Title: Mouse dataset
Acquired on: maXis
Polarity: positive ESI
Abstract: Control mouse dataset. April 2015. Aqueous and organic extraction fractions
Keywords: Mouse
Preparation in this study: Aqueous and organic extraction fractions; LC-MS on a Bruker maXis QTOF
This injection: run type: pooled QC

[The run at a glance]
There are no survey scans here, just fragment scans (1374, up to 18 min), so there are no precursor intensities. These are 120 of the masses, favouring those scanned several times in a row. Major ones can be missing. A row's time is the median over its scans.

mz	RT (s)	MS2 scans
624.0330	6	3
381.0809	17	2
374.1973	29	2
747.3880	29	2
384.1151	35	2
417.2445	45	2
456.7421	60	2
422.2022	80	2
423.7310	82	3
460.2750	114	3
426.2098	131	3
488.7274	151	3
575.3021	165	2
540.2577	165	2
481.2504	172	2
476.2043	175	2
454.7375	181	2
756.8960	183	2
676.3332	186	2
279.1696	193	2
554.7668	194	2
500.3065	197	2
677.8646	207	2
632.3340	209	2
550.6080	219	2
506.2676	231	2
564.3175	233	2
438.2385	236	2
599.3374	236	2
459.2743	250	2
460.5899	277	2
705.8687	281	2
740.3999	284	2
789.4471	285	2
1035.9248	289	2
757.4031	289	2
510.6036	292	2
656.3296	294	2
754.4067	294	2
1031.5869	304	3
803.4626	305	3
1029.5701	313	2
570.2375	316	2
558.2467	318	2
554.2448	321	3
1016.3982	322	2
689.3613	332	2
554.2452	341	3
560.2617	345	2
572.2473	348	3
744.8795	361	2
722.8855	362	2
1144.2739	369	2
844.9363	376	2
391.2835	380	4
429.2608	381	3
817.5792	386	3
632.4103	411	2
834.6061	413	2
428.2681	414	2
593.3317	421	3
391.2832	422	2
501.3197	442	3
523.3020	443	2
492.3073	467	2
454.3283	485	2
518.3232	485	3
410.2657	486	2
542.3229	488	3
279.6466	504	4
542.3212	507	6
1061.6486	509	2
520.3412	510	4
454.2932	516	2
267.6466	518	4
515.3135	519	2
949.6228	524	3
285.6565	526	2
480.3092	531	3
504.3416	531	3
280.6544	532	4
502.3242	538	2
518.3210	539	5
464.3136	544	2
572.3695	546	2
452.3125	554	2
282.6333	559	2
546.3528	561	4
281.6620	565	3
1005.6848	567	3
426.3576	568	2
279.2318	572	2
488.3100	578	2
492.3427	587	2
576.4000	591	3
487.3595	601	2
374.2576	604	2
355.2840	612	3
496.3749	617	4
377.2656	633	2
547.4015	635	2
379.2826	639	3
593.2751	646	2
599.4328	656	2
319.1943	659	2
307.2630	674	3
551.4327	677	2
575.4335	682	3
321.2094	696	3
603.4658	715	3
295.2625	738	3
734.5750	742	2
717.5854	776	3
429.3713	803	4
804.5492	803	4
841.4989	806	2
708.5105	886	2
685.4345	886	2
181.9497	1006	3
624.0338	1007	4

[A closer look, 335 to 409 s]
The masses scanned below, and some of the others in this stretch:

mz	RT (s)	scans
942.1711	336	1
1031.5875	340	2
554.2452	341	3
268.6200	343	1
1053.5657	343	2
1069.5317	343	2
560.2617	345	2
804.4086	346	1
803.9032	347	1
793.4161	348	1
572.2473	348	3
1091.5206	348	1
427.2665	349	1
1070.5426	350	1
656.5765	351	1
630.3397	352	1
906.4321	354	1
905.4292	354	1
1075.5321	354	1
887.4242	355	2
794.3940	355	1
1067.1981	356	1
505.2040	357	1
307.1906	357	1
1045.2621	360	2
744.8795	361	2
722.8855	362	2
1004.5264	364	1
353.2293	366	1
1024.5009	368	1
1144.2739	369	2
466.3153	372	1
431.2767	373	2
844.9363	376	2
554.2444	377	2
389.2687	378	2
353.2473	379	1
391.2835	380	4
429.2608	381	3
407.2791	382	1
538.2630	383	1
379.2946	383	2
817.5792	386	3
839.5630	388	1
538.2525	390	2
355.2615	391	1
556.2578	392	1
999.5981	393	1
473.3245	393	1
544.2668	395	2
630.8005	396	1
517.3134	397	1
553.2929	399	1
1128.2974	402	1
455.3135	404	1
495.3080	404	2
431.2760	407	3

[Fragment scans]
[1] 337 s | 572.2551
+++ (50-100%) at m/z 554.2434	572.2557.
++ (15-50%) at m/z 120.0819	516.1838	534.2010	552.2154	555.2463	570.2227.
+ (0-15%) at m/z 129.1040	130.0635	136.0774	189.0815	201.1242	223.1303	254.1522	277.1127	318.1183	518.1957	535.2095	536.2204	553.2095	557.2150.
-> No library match. No confident formula. Neutral losses: H2O to 554.2434. Low-mass fragments fit 120.0819 C8H10N+.

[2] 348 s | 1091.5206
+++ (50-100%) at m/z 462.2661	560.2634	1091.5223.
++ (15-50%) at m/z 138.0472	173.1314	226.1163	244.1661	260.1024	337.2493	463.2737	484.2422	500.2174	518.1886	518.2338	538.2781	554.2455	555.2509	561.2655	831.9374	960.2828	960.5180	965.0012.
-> Best ion formula, uncertain: C52H89KN2NaO14S2+. Another ion of the same compound would help confirm this. (p = 0.86).
Peak formulas, by exact mass:
- 244.1661 C14H23NNaO+
- 1091.5223 C52H89KN2NaO14S2+ precursor

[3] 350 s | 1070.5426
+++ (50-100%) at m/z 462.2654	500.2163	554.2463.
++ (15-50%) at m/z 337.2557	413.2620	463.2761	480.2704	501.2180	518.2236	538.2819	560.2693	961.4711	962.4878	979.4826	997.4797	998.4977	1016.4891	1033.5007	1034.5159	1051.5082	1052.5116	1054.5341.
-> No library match. No confident formula. Neutral losses: C3H9NO2 to 979.4826.

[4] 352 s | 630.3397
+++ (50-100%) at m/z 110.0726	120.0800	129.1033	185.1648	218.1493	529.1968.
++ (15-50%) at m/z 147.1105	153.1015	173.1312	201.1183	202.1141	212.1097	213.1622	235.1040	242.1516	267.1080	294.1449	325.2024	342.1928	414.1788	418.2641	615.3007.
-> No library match. No confident formula.

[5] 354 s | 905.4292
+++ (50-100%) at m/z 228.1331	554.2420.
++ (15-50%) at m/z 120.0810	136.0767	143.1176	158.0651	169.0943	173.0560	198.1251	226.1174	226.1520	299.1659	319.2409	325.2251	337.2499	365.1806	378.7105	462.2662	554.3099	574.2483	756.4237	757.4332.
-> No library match. No confident formula. Low-mass fragments fit 136.0767 C8H10NO+, 120.0810 C8H10N+.

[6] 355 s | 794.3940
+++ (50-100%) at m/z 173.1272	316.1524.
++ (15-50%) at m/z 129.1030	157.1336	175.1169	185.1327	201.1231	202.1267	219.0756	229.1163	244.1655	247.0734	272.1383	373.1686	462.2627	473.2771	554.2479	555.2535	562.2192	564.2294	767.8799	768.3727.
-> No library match. No confident formula.

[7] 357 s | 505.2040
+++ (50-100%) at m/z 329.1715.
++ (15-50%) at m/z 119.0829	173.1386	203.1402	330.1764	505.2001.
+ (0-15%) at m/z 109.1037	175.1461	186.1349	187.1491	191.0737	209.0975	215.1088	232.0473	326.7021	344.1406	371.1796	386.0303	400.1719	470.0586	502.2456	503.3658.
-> Best ion formula, uncertain: C24H34NaO10+.

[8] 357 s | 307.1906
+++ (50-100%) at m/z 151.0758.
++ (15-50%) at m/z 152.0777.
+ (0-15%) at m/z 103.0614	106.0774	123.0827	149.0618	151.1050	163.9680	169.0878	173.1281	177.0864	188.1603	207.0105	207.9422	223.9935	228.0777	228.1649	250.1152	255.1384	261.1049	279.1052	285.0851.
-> Best ion formula, uncertain: C18H27O4+. (p = 0.76).
Peak formulas, by exact mass:
- 151.0758 C9H11O2+
- 255.1384 C17H19O2+

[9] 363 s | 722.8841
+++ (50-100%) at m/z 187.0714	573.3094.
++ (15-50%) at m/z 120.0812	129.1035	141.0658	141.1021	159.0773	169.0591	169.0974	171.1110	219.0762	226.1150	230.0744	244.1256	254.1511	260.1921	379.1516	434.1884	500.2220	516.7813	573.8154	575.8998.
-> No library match. No confident formula. Low-mass fragments fit 120.0812 C8H10N+.

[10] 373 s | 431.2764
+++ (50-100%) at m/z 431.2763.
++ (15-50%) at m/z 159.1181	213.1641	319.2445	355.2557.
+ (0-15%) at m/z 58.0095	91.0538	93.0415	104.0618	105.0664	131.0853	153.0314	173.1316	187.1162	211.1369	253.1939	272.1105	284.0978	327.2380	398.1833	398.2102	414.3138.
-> Best ion formula, uncertain: C24H40NaO5+. A better scan would help confirm this.

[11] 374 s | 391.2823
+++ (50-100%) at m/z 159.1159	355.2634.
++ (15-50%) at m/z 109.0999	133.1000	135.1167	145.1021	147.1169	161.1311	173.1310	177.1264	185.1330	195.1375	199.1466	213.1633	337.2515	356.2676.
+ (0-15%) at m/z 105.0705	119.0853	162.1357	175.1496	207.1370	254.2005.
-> C24H39O4+; most likely C24H38O4 as [M+H]+. No structure assigned. (p = 0.80). Class: Steroids and steroid derivatives.
Chance of each structure:
- CC(CCC(=O)O)C1CCC2C3CC(=O)C4CC(O)CCC4(C)C3CCC12C as [M+H]+ 0.16
- 3beta,7beta-Dihydroxychol-5-en-24-oic Acid, CC(CCC(=O)O)C1CCC2C3C(O)C=C4CC(O)CCC4(C)C3CCC12C as [M+H]+ 0.06
- Muricholic acid, CC(CCC(=O)O)C1CCC2C3C(O)C(O)C4CC(O)CCC4(C)C3CCC12C as [M+H-H2O]+ 0.04
- 12alpha-hydroxy-3-oxo-5beta-cholan-24-oate, CC(CCC(=O)O)C1CCC2C3CCC4CC(=O)CCC4(C)C3CC(O)C12C as [M+H]+ 0.04
- none of these 0.70
Peak formulas, by exact mass:
- 105.0705 C8H9+
- 109.0999 C8H13+
- 119.0853 C9H11+
- 133.1000 C10H13+
- 135.1167 C10H15+
- 145.1021 C11H13+
- 147.1169 C11H15+
- 159.1159 C12H15+
- 161.1311 C12H17+
- 173.1310 C13H17+
- 175.1496 C13H19+
- 177.1264 C12H17O+
- 185.1330 C14H17+
- 195.1375 C12H19O2+
- 199.1466 C15H19+
- 207.1370 C13H19O2+
- 213.1633 C16H21+
- 337.2515 C24H33O+ (loss of 3 H2O)
- 355.2634 C24H35O2+ (loss of 2 H2O)

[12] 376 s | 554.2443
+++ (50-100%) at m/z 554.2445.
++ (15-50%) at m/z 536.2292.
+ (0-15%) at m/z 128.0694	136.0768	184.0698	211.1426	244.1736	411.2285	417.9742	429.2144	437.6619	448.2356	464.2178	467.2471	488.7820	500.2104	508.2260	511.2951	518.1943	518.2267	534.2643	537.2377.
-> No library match. No confident formula. Neutral losses: 2 H2O to 518.2267. Low-mass fragments fit 136.0768 C8H10NO+.

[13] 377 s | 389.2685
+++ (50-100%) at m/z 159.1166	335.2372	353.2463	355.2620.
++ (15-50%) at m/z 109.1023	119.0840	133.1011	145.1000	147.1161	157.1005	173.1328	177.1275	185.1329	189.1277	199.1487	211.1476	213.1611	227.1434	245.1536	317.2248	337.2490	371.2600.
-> Composition C24H37O4+; not identified further. (p = 1.00). Class: Steroids and steroid derivatives.
Peak formulas, by exact mass:
- 109.1023 C8H13+
- 133.1011 C10H13+
- 145.1000 C11H13+
- 147.1161 C11H15+
- 157.1005 C12H13+
- 159.1166 C12H15+
- 173.1328 C13H17+
- 177.1275 C12H17O+
- 185.1329 C14H17+
- 189.1277 C13H17O+
- 199.1487 C15H19+
- 211.1476 C16H19+
- 227.1434 C16H19O+
- 245.1536 C16H21O2+
- 317.2248 C24H29+
- 335.2372 C24H31O+ (loss of 3 H2O)
- 353.2463 C24H33O2+ (loss of 2 H2O)
- 371.2600 C24H35O3+ (loss of H2O)

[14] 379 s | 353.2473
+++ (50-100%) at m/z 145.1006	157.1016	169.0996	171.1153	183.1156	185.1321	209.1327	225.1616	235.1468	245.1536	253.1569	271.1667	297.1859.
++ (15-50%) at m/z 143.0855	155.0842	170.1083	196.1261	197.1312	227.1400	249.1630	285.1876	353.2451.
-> Composition C24H33O2+; not identified further. (p = 1.00). Class: Steroids and steroid derivatives.
Peak formulas, by exact mass:
- 143.0855 C11H11+
- 145.1006 C11H13+
- 155.0842 C12H11+
- 157.1016 C12H13+
- 183.1156 C14H15+
- 185.1321 C14H17+
- 197.1312 C15H17+
- 209.1327 C16H17+
- 235.1468 C18H19+
- 245.1536 C16H21O2+
- 249.1630 C19H21+
- 253.1569 C18H21O+
- 297.1859 C20H25O2+ (loss of C4H8)
- 353.2451 C24H33O2+ precursor

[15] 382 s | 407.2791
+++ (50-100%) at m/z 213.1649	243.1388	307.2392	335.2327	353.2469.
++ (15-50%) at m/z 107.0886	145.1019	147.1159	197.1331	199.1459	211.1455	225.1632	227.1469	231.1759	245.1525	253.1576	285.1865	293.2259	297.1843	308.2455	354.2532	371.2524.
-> Composition C24H39O5+; not identified further. A better scan would help confirm this. Some main peaks are unassigned, so the spectrum may be mixed.

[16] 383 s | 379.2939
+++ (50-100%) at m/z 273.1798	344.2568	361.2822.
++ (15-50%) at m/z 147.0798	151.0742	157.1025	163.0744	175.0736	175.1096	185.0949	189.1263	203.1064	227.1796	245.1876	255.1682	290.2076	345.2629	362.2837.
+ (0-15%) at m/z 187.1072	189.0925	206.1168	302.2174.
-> C22H39N2O3+; most likely C22H38N2O3 as [M+H]+. No structure assigned. (p = 0.77).
Peak formulas, by exact mass:
- 147.0798 C10H11O+
- 151.0742 C9H11O2+
- 157.1025 C12H13+
- 163.0744 C10H11O2+
- 185.0949 C13H13O+
- 187.1072 C8H15N2O3+
- 189.0925 C12H13O2+
- 189.1263 C13H17O+
- 203.1064 C13H15O2+
- 206.1168 C12H16NO2+
- 245.1876 C12H25N2O3+
- 255.1682 C13H23N2O3+
- 344.2568 C22H34NO2+ (loss of H2O + NH3)
- 361.2822 C22H37N2O2+ (loss of H2O)

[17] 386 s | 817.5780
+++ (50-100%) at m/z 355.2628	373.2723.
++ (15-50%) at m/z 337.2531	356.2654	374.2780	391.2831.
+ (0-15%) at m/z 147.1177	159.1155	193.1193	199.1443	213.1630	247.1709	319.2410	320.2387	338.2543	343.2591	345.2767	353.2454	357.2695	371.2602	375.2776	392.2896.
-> Composition C48H81O10+; not identified further. (p = 1.00).
Peak formulas, by exact mass:
- 147.1177 C11H15+
- 159.1155 C12H15+
- 319.2410 C24H31+
- 337.2531 C24H33O+
- 353.2454 C24H33O2+
- 355.2628 C24H35O2+
- 371.2602 C24H35O3+
- 373.2723 C24H37O3+
- 391.2831 C24H39O4+

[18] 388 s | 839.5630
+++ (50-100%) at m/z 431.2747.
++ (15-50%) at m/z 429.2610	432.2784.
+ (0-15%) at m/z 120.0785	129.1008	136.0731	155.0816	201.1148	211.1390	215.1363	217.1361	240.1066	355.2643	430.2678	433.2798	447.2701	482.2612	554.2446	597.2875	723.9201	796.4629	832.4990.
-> Composition C48H80NaO10+; not identified further. (p = 0.98) Class: Steroids and steroid derivatives.

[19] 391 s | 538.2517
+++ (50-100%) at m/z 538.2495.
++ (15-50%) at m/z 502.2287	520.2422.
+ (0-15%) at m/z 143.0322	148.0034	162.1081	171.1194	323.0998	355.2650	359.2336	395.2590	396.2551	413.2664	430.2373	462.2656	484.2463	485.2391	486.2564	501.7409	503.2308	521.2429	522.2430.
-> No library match. No confident formula. Neutral losses: H2O to 520.2422, 2 H2O to 502.2287.

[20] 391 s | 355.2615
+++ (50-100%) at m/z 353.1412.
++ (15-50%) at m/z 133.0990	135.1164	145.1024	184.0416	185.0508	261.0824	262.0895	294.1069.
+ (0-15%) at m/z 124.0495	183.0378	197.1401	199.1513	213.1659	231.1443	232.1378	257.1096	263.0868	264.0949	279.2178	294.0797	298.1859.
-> Best ion formula, uncertain: C24H35O2+. A better scan would help confirm this. Some main peaks are unassigned, so the spectrum may be mixed.

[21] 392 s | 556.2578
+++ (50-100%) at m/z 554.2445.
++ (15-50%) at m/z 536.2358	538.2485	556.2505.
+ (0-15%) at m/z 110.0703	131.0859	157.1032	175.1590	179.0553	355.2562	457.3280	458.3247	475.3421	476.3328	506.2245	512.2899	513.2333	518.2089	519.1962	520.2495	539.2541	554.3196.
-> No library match. No confident formula. Neutral losses: H2O to 538.2485. Low-mass fragments fit 131.0859 C10H11+.

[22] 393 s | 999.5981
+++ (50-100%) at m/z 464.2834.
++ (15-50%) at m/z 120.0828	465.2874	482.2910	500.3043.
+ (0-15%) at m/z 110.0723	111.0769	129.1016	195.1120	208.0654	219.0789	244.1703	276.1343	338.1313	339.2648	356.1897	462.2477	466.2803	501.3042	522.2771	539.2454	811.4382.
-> Composition C52H91N2O12S2+; not identified further. (p = 1.00). Class: Steroids and steroid derivatives.
Peak formulas, by exact mass:
- 120.0828 C5H14NS+
- 195.1120 C10H15N2O2+
- 208.0654 C7H14NO4S+
- 244.1703 C16H22NO+
- 339.2648 C19H35N2O3+

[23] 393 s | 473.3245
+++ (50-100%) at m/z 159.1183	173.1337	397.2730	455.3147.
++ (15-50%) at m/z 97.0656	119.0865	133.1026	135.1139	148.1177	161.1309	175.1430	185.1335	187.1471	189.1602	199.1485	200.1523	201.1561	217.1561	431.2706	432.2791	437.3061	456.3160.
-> Best ion formula, uncertain: C29H45O5+.

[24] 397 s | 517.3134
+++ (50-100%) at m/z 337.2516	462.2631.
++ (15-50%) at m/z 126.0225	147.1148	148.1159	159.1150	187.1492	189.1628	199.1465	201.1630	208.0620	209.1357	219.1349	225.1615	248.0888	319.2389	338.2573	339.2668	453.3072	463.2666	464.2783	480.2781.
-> Best ion formula, uncertain: C30H45O7+.

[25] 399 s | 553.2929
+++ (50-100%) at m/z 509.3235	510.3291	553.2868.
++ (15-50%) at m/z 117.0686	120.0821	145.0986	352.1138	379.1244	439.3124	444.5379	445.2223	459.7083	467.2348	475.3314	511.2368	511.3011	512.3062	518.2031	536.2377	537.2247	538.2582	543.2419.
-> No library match. No confident formula. Low-mass fragments fit 120.0821 C8H10N+.

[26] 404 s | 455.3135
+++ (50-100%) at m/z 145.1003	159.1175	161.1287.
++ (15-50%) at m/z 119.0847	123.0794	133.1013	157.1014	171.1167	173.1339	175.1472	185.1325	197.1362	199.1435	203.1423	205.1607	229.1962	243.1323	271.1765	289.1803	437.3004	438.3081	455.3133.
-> Composition C29H43O4+; not identified further. (p = 0.99).
Peak formulas, by exact mass:
- 119.0847 C9H11+
- 123.0794 C8H11O+
- 133.1013 C10H13+
- 145.1003 C11H13+
- 157.1014 C12H13+
- 159.1175 C12H15+
- 171.1167 C13H15+
- 173.1339 C13H17+
- 175.1472 C13H19+
- 185.1325 C14H17+
- 203.1423 C14H19O+
- 229.1962 C17H25+
- 289.1803 C18H25O3+
- 455.3133 C29H43O4+ precursor

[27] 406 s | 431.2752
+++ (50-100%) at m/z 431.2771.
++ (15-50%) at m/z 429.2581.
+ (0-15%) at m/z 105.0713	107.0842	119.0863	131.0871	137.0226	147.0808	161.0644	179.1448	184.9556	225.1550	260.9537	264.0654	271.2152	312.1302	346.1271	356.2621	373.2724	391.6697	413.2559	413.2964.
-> Best ion formula, uncertain: C24H40NaO5+. A better scan would help confirm this.

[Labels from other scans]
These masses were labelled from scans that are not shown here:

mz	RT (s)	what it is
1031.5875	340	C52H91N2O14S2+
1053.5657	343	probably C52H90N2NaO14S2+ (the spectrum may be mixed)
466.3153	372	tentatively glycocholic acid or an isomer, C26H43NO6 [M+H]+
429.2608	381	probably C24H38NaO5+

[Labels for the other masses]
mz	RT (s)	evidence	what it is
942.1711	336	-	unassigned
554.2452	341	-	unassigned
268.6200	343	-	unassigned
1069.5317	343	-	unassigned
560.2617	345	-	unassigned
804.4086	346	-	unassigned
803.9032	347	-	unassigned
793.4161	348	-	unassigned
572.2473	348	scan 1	unassigned
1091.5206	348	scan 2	tentatively C52H89KN2NaO14S2+
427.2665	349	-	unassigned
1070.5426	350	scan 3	unassigned
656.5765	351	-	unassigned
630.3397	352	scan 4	unassigned
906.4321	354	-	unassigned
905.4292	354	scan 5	unassigned
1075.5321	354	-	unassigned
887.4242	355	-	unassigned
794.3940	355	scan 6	unassigned
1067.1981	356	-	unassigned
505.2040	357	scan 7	tentatively C24H34NaO10+
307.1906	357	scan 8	tentatively C18H27O4+
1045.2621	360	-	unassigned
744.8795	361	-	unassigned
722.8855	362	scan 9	unassigned
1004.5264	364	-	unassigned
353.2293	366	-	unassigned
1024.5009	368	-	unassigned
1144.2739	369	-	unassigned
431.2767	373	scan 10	tentatively C24H40NaO5+
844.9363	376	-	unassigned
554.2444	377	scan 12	unassigned
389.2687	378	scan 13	C24H37O4+
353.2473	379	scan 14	C24H33O2+
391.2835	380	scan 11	probably C24H38O4 [M+H]+
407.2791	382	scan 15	probably C24H39O5+ (the spectrum may be mixed)
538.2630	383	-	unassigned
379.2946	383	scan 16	probably C22H38N2O3 [M+H]+
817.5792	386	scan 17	C48H81O10+
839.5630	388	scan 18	C48H80NaO10+
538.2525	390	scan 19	unassigned
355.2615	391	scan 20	tentatively C24H35O2+ (the spectrum may be mixed)
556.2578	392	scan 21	unassigned
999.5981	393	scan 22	C52H91N2O12S2+
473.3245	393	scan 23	tentatively C29H45O5+
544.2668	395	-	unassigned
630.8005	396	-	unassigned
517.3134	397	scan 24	tentatively C30H45O7+
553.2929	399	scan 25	unassigned
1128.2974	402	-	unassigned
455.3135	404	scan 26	C29H43O4+
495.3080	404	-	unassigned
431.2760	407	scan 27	tentatively C24H40NaO5+